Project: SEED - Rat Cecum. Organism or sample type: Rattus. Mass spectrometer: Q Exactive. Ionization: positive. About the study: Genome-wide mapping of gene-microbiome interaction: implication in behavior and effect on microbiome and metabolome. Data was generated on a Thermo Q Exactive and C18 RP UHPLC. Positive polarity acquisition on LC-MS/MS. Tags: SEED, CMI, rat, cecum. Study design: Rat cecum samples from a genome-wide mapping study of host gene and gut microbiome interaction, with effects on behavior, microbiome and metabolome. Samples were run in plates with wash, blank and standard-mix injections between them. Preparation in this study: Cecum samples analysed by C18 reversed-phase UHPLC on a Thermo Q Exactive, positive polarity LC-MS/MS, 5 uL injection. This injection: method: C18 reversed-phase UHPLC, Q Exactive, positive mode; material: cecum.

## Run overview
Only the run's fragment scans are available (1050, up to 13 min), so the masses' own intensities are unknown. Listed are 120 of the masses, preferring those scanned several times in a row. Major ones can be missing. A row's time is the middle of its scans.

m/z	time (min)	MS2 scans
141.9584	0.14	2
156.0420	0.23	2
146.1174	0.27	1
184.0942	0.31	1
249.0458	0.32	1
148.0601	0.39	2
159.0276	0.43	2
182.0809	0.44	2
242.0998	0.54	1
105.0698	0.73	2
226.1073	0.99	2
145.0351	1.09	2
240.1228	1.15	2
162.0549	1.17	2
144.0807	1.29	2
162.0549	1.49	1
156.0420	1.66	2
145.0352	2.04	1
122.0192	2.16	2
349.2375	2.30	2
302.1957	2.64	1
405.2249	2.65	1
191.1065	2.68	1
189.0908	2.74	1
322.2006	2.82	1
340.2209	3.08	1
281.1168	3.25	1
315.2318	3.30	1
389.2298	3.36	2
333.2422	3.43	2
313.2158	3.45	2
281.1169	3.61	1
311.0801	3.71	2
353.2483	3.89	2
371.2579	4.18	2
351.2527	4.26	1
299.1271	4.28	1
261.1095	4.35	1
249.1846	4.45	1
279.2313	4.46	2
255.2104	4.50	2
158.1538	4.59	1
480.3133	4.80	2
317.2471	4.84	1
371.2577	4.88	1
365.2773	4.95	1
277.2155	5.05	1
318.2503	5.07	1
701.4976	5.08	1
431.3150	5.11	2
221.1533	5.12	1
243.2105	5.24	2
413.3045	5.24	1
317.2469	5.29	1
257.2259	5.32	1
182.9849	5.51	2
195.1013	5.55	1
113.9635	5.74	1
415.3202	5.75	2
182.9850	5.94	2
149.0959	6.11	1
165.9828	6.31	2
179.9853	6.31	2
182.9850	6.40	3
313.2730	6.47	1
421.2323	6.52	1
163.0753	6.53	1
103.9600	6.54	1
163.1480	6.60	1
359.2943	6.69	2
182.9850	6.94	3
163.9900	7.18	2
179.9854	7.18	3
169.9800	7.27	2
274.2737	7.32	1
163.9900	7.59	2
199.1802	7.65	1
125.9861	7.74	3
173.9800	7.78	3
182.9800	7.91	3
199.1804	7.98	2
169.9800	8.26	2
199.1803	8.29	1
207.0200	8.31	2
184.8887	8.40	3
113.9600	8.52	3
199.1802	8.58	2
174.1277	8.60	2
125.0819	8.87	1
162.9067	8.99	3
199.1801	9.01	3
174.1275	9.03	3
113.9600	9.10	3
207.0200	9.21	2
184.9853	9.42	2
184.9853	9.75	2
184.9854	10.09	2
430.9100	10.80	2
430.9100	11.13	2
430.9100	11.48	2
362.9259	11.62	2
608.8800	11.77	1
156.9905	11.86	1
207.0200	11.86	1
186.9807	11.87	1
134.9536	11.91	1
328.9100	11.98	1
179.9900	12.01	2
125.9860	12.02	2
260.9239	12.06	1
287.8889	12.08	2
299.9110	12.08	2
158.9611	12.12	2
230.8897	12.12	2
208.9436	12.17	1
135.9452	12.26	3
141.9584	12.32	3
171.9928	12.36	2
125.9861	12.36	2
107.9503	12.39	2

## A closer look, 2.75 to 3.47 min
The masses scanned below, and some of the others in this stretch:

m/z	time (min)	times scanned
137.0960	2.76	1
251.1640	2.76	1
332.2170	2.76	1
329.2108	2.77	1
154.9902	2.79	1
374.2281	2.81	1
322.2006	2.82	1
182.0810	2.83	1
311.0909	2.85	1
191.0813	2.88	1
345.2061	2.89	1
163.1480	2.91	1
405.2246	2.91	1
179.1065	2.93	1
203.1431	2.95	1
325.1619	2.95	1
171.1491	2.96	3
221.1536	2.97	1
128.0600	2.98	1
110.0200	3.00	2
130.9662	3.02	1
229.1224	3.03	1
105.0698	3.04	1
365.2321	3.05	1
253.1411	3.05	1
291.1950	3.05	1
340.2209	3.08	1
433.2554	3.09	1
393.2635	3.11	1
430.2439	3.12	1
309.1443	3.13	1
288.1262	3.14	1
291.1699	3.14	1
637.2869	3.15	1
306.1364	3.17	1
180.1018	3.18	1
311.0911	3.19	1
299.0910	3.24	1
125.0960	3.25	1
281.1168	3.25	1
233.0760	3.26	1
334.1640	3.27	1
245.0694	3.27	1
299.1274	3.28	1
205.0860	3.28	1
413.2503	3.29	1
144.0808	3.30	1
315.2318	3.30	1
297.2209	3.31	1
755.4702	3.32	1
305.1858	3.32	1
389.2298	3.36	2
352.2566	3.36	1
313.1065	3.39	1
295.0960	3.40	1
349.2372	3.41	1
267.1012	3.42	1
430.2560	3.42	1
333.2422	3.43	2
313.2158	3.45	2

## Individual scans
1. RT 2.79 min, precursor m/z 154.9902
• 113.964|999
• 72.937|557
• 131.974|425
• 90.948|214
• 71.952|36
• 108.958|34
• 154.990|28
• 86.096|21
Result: Likely inorganic or metal-containing ion. Estimated probability 0.80.

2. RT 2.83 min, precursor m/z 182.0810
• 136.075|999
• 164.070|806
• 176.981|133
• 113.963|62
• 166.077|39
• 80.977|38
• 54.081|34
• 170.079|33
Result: Mass differences fit H2O to 164.070, CH2O2 to 136.075. Likely formula C9H11NO3 ([M+H]+, ion C9H12NO3+). Estimated probability 0.86.
Chance of each structure for C9H11NO3 [M+H]+:
- Tyrosine, NC(Cc1ccc(O)cc1)C(=O)O 13%
- other 87%

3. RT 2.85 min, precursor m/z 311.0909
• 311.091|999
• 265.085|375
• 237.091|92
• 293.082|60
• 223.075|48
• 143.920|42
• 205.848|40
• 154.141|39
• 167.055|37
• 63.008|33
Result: Mass differences fit CH2O2 to 265.085, C2H2O3 to 237.091. Likely formula C18H14O5 ([M+H]+, ion C18H15O5+). Estimated probability 0.80.

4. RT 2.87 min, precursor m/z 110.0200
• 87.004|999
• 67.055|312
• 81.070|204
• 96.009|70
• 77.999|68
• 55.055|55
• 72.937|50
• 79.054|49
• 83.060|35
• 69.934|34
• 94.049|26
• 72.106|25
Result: Likely inorganic or metal-containing ion. This scan alone may not settle the call. Estimated probability 0.90.

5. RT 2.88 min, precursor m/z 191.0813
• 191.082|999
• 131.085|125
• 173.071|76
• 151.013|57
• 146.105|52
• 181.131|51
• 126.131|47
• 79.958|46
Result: Mass differences fit H2O to 173.071. Likely formula C10H10N2O2 ([M+H]+, ion C10H11N2O2+).

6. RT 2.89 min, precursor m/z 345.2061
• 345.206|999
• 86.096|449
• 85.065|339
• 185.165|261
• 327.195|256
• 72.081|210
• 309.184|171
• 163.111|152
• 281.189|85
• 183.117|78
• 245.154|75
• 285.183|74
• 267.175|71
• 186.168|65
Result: Mass differences fit H2O to 327.195, 2 H2O to 309.184, CH2O2 + H2O to 281.189. Small ions: 163.111 C11H15O+, 86.096 C5H12N+, 85.065 C5H9O+, 72.081 C4H10N+. Often a marker: 86.096 (leucine or isoleucine immonium); isomers are possible.

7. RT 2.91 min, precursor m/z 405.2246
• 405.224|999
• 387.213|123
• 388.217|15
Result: Mass differences fit H2O to 387.213. Likely formula C21H34O6 ([M+Na]+, ion C21H34NaO6+). Estimated probability 0.98.
Chance of each structure for C21H34O6 [M+Na]+:
- Sarcostin, CC(O)C1(O)CCC2(O)C3(O)CC=C4CC(O)CCC4(C)C3CC(O)C12C 16%
- CC(O)C1(O)CCC2(O)C3CC=C4CC(O)CCC4(C)C3C(O)C2(O)C1C 3%
- other 81%

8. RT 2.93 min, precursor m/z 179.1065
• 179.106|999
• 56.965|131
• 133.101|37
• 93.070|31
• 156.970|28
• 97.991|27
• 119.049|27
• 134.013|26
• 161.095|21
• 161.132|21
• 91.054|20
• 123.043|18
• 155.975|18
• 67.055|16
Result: Mass differences fit H2O to 161.095, CH2O2 to 133.101, C4H8 to 123.043. Composition C11H15O2+; not identified further. This scan alone may not settle the call.

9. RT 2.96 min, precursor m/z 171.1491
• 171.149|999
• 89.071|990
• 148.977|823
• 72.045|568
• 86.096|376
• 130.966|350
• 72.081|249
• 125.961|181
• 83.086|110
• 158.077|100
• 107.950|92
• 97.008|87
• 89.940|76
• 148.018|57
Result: [M+H]+ of C9H18N2O; best candidate, uncertain: 3-Cyclohexyl-1,1-dimethylurea, CN(C)C(=O)NC1CCCCC1. Estimated probability 0.58.
Chance of each structure for C9H18N2O [M+H]+:
- 3-Cyclohexyl-1,1-dimethylurea, CN(C)C(=O)NC1CCCCC1 58%
- other 42%

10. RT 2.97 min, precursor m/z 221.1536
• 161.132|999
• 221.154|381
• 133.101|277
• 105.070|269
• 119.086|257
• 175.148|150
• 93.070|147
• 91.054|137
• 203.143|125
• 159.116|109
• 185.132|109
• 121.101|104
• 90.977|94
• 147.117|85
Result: Mass differences fit H2O to 203.143, 2 H2O to 185.132, CH2O2 to 175.148, C2H4O2 to 161.132. Likely formula C14H20O2 ([M+H]+, ion C14H21O2+). Estimated probability 0.79.

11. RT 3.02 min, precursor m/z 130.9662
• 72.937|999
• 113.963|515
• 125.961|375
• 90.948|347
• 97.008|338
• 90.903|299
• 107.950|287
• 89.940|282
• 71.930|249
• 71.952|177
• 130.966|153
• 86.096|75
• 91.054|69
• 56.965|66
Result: Likely inorganic or metal-containing ion. Estimated probability 0.80.

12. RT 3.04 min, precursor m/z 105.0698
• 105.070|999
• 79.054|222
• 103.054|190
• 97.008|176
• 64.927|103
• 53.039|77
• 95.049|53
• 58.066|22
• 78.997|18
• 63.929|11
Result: Composition C8H9+; not identified further. This scan alone may not settle the call.

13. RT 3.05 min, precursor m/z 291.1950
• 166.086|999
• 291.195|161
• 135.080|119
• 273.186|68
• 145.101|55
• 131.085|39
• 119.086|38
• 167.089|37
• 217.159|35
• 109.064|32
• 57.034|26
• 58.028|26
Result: Best ion formula, uncertain: C18H27O3+. Much of the strong signal is not assigned to this ion.

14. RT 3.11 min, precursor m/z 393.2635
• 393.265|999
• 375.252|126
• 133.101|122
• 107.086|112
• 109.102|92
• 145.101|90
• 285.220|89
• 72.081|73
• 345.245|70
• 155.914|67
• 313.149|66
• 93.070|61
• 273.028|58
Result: Mass differences fit H2O to 375.252. Best ion formula, uncertain: C23H37O5+. Estimated probability 0.83.
Chance of each structure for C23H36O5 [M+H]+:
- CC12CCC(O)CC1CCC1C2CCC2(C)C1CCC21OCOC12COCO2 12%
- CC12CCC(O)CC1CC1(OCCO1)C1C2CCC2(C)C1CCC21OCCO1 9%
- CC1=C2C(C)C(=O)C3(C)C(C)CC4OCC4(O)C3C(C)C(O)(CC1O)C2(C)C 7%
- other 72%

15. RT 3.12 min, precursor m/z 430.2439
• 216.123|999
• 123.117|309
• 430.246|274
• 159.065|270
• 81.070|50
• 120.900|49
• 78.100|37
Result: Assigned product ions: 216.123 C10H18NO4+, 159.065 C7H11O4+, 123.117 C9H15+, 81.070 C6H9+. [M+H]+ of C21H35NO8, probably COC(=O)CCC(=O)OCCN1C(C)(C)CC(OC(=O)CCC(=O)OC)CC1(C)C. Estimated probability 0.76.
Chance of each structure for C21H35NO8 [M+H]+:
- COC(=O)CCC(=O)OCCN1C(C)(C)CC(OC(=O)CCC(=O)OC)CC1(C)C 76%
- other 24%

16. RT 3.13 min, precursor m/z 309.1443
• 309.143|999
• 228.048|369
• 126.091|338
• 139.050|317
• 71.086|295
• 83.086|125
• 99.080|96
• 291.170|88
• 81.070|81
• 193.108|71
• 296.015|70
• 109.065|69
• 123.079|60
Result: Likely formula C15H20N2O5 ([M+H]+, ion C15H21N2O5+). This scan alone may not settle the call. Estimated probability 0.88.

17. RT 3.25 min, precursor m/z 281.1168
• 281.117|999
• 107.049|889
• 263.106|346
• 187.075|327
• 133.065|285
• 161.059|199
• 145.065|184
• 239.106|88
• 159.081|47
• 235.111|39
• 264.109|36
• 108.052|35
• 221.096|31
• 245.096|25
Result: Peaks explained: 263.106 C18H15O2+, 187.075 C12H11O2+, 161.059 C10H9O2+, 145.065 C10H9O+, 133.065 C9H9O+, 107.049 C7H7O+. Composition C18H17O3+; not identified further. Estimated probability 1.00.

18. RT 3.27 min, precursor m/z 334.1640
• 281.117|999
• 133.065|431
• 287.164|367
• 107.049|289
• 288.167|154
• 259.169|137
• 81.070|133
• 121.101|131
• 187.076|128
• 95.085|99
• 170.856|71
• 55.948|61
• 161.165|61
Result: Fragments: 281.117 C18H17O3+, 259.169 C17H23O2+, 133.065 C9H9O+, 107.049 C7H7O+. Likely formula C18H20O5 ([M+NH4]+, ion C18H24NO5+). Estimated probability 0.94.
Chance of each structure for C18H20O5 [M+NH4]+:
- O=C(O)C(Cc1cccc(O)c1)C(CO)Cc1cccc(O)c1 (in silico) 20%
- other 80%

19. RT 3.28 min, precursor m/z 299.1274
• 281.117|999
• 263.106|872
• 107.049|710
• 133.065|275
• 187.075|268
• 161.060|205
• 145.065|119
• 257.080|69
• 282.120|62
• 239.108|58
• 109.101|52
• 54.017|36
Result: Losses: H2O (water) to 281.117, H4O2 (two waters) to 263.106. Putatively Enterolactone (C18H18O4, [M+H]+): C1OC(=O)C(Cc2cccc(O)c2)C1Cc1cccc(O)c1 Isomers are not excluded.

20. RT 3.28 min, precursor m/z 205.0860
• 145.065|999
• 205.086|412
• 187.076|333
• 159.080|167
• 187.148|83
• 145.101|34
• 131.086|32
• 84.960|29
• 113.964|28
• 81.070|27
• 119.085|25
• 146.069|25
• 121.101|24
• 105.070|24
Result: Composition C12H13O3+; not identified further. Estimated probability 1.00.

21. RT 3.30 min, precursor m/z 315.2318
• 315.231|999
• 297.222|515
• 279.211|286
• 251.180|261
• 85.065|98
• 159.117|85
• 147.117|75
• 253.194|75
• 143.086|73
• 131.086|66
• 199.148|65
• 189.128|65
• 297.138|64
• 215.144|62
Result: Composition C21H31O2+; not identified further. Estimated probability 1.00.

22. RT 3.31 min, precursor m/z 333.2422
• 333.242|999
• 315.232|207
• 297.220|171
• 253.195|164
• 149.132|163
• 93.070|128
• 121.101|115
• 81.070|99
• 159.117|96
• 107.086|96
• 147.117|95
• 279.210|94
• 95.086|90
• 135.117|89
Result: Assigned ions: 315.232 C21H31O2+, 297.220 C21H29O+. Composition C21H33O3+; not identified further. Estimated probability 1.00. Class: Steroids and steroid derivatives.

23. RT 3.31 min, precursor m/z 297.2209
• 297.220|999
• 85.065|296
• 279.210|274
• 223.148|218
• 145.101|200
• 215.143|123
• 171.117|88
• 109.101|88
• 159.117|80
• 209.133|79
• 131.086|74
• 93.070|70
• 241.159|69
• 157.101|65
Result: Peaks explained: 279.210 C21H27+, 223.148 C17H19+, 215.143 C15H19O+, 171.117 C13H15+, 145.101 C11H13+, 85.065 C5H9O+. Composition C21H29O+; not identified further. Estimated probability 0.99.

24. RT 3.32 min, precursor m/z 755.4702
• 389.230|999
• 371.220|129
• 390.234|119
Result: Composition C42H68NaO10+; not identified further. Estimated probability 0.95.

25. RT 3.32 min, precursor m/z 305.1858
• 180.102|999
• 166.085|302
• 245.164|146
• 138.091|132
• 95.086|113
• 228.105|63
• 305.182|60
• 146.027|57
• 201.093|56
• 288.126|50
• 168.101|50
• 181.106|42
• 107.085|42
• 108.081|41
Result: Composition C17H25N2O3+; not identified further. Estimated probability 0.98.

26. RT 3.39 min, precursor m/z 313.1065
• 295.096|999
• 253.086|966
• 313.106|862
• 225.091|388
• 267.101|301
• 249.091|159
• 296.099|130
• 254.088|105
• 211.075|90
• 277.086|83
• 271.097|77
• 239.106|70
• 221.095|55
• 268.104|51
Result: Assigned ions: 295.096 C18H15O4+, 267.101 C17H15O3+, 253.086 C16H13O3+, 249.091 C17H13O2+, 225.091 C15H13O2+, 211.075 C14H11O2+. Likely formula C18H16O5 ([M+H]+, ion C18H17O5+). Estimated probability 0.90.

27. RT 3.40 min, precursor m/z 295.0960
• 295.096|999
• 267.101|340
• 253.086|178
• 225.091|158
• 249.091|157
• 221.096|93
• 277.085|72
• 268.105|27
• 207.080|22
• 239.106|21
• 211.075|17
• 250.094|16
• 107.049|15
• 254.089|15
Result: Elutes with scan 26, and together they fit one molecule, C18H16O5, as [M+H]+ there and [M+H-H2O]+ here. The ion is then C18H15O4+.

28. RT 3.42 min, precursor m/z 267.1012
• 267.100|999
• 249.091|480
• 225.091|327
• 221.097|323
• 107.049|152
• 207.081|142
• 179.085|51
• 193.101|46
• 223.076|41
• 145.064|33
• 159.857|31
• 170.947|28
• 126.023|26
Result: Peaks explained: 249.091 C17H13O2+, 225.091 C15H13O2+, 221.097 C16H13O+. Composition C17H15O3+; not identified further. Estimated probability 1.00.

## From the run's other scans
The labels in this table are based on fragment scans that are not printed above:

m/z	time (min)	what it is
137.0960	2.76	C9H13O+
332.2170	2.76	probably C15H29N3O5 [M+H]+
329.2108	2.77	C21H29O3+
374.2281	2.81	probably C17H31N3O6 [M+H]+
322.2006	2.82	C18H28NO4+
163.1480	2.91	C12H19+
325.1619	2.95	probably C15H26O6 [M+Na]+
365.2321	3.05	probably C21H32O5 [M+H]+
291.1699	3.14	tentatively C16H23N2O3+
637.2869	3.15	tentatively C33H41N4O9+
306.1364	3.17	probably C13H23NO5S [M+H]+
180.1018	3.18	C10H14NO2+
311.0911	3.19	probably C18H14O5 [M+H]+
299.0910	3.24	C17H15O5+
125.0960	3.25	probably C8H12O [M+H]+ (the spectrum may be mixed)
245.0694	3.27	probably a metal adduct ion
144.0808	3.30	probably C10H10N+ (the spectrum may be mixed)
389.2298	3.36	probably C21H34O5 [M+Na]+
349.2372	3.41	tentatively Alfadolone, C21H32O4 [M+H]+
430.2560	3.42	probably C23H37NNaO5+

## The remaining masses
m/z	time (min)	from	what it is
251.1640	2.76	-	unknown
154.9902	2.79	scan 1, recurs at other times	probably an inorganic or metal-containing ion (perhaps background, or a peak's tail)
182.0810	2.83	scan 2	probably C9H11NO3 [M+H]+
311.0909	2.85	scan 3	probably C18H14O5 [M+H]+
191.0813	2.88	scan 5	probably C10H10N2O2 [M+H]+
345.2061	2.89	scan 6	unknown
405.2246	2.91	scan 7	probably C21H34O6 [M+Na]+
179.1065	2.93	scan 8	probably C11H15O2+
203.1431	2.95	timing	probably [M+H-H2O]+ of the molecule that gives 221.1536 (C14H20O2)
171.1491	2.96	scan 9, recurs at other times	tentatively 3-Cyclohexyl-1,1-dimethylurea, C9H18N2O [M+H]+ (perhaps background, or a peak's tail)
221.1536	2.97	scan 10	probably C14H20O2 [M+H]+
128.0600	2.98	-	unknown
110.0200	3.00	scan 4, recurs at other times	probably an inorganic or metal-containing ion (perhaps background, or a peak's tail)
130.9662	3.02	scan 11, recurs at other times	probably an inorganic or metal-containing ion (perhaps background, or a peak's tail)
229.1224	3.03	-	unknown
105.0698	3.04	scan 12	probably C8H9+
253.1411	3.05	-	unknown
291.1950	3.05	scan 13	tentatively C18H27O3+ (the spectrum may be mixed)
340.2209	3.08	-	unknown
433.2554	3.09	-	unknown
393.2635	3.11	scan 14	tentatively C23H37O5+
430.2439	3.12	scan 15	likely COC(=O)CCC(=O)OCCN1C(C)(C)CC(OC(=O)CCC(=O)OC)CC1(C)C, C21H35NO8 [M+H]+, usually a lab contaminant
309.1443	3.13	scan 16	probably C15H20N2O5 [M+H]+
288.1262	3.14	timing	probably [M+H-H2O]+ of the molecule that gives 306.1364 (C13H23NO5S)
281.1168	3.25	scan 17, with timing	probably [M+H-H2O]+ of the molecule that gives 299.1274 (putatively Enterolactone)
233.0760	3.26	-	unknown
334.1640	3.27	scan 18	probably C18H20O5 [M+NH4]+
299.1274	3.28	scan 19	putatively Enterolactone, C18H18O4 [M+H]+
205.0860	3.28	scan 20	C12H13O3+
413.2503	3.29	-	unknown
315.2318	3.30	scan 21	C21H31O2+
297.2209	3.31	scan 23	C21H29O+
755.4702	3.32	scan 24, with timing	probably [2M+Na]+ of the molecule that gives 389.2298 (C21H34O5)
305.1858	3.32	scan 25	C17H25N2O3+
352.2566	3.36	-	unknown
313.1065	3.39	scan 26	probably C18H16O5 [M+H]+
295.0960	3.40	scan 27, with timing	probably [M+H-H2O]+ of the molecule that gives 313.1065 (C18H16O5)
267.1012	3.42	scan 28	C17H15O3+
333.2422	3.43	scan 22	C21H33O3+
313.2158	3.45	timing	probably [M+H-2H2O]+ of the molecule that gives 349.2372 (tentatively Alfadolone)

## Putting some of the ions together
- At 2.97 min, 2 masses probably come from one molecule, C14H20O2: 221.1536 [M+H]+ and 203.1431 [M+H-H2O]+.
- At 3.17 min, 2 masses probably come from one molecule, C13H23NO5S: 306.1364 [M+H]+ and 288.1262 [M+H-H2O]+.
- At 3.28 min, 2 masses probably come from one molecule, putatively Enterolactone (C18H18O4): 299.1274 [M+H]+ and 281.1168 [M+H-H2O]+.
- At 3.36 min, 2 masses probably come from one molecule, C21H34O5: 389.2298 [M+Na]+ and 755.4702 [2M+Na]+.
- At 3.39 min, 2 masses probably come from one molecule, C18H16O5: 313.1065 [M+H]+ and 295.0960 [M+H-H2O]+.
- At 3.41 min, 2 masses probably come from one molecule, tentatively Alfadolone (C21H32O4): 349.2372 [M+H]+ and 313.2158 [M+H-2H2O]+.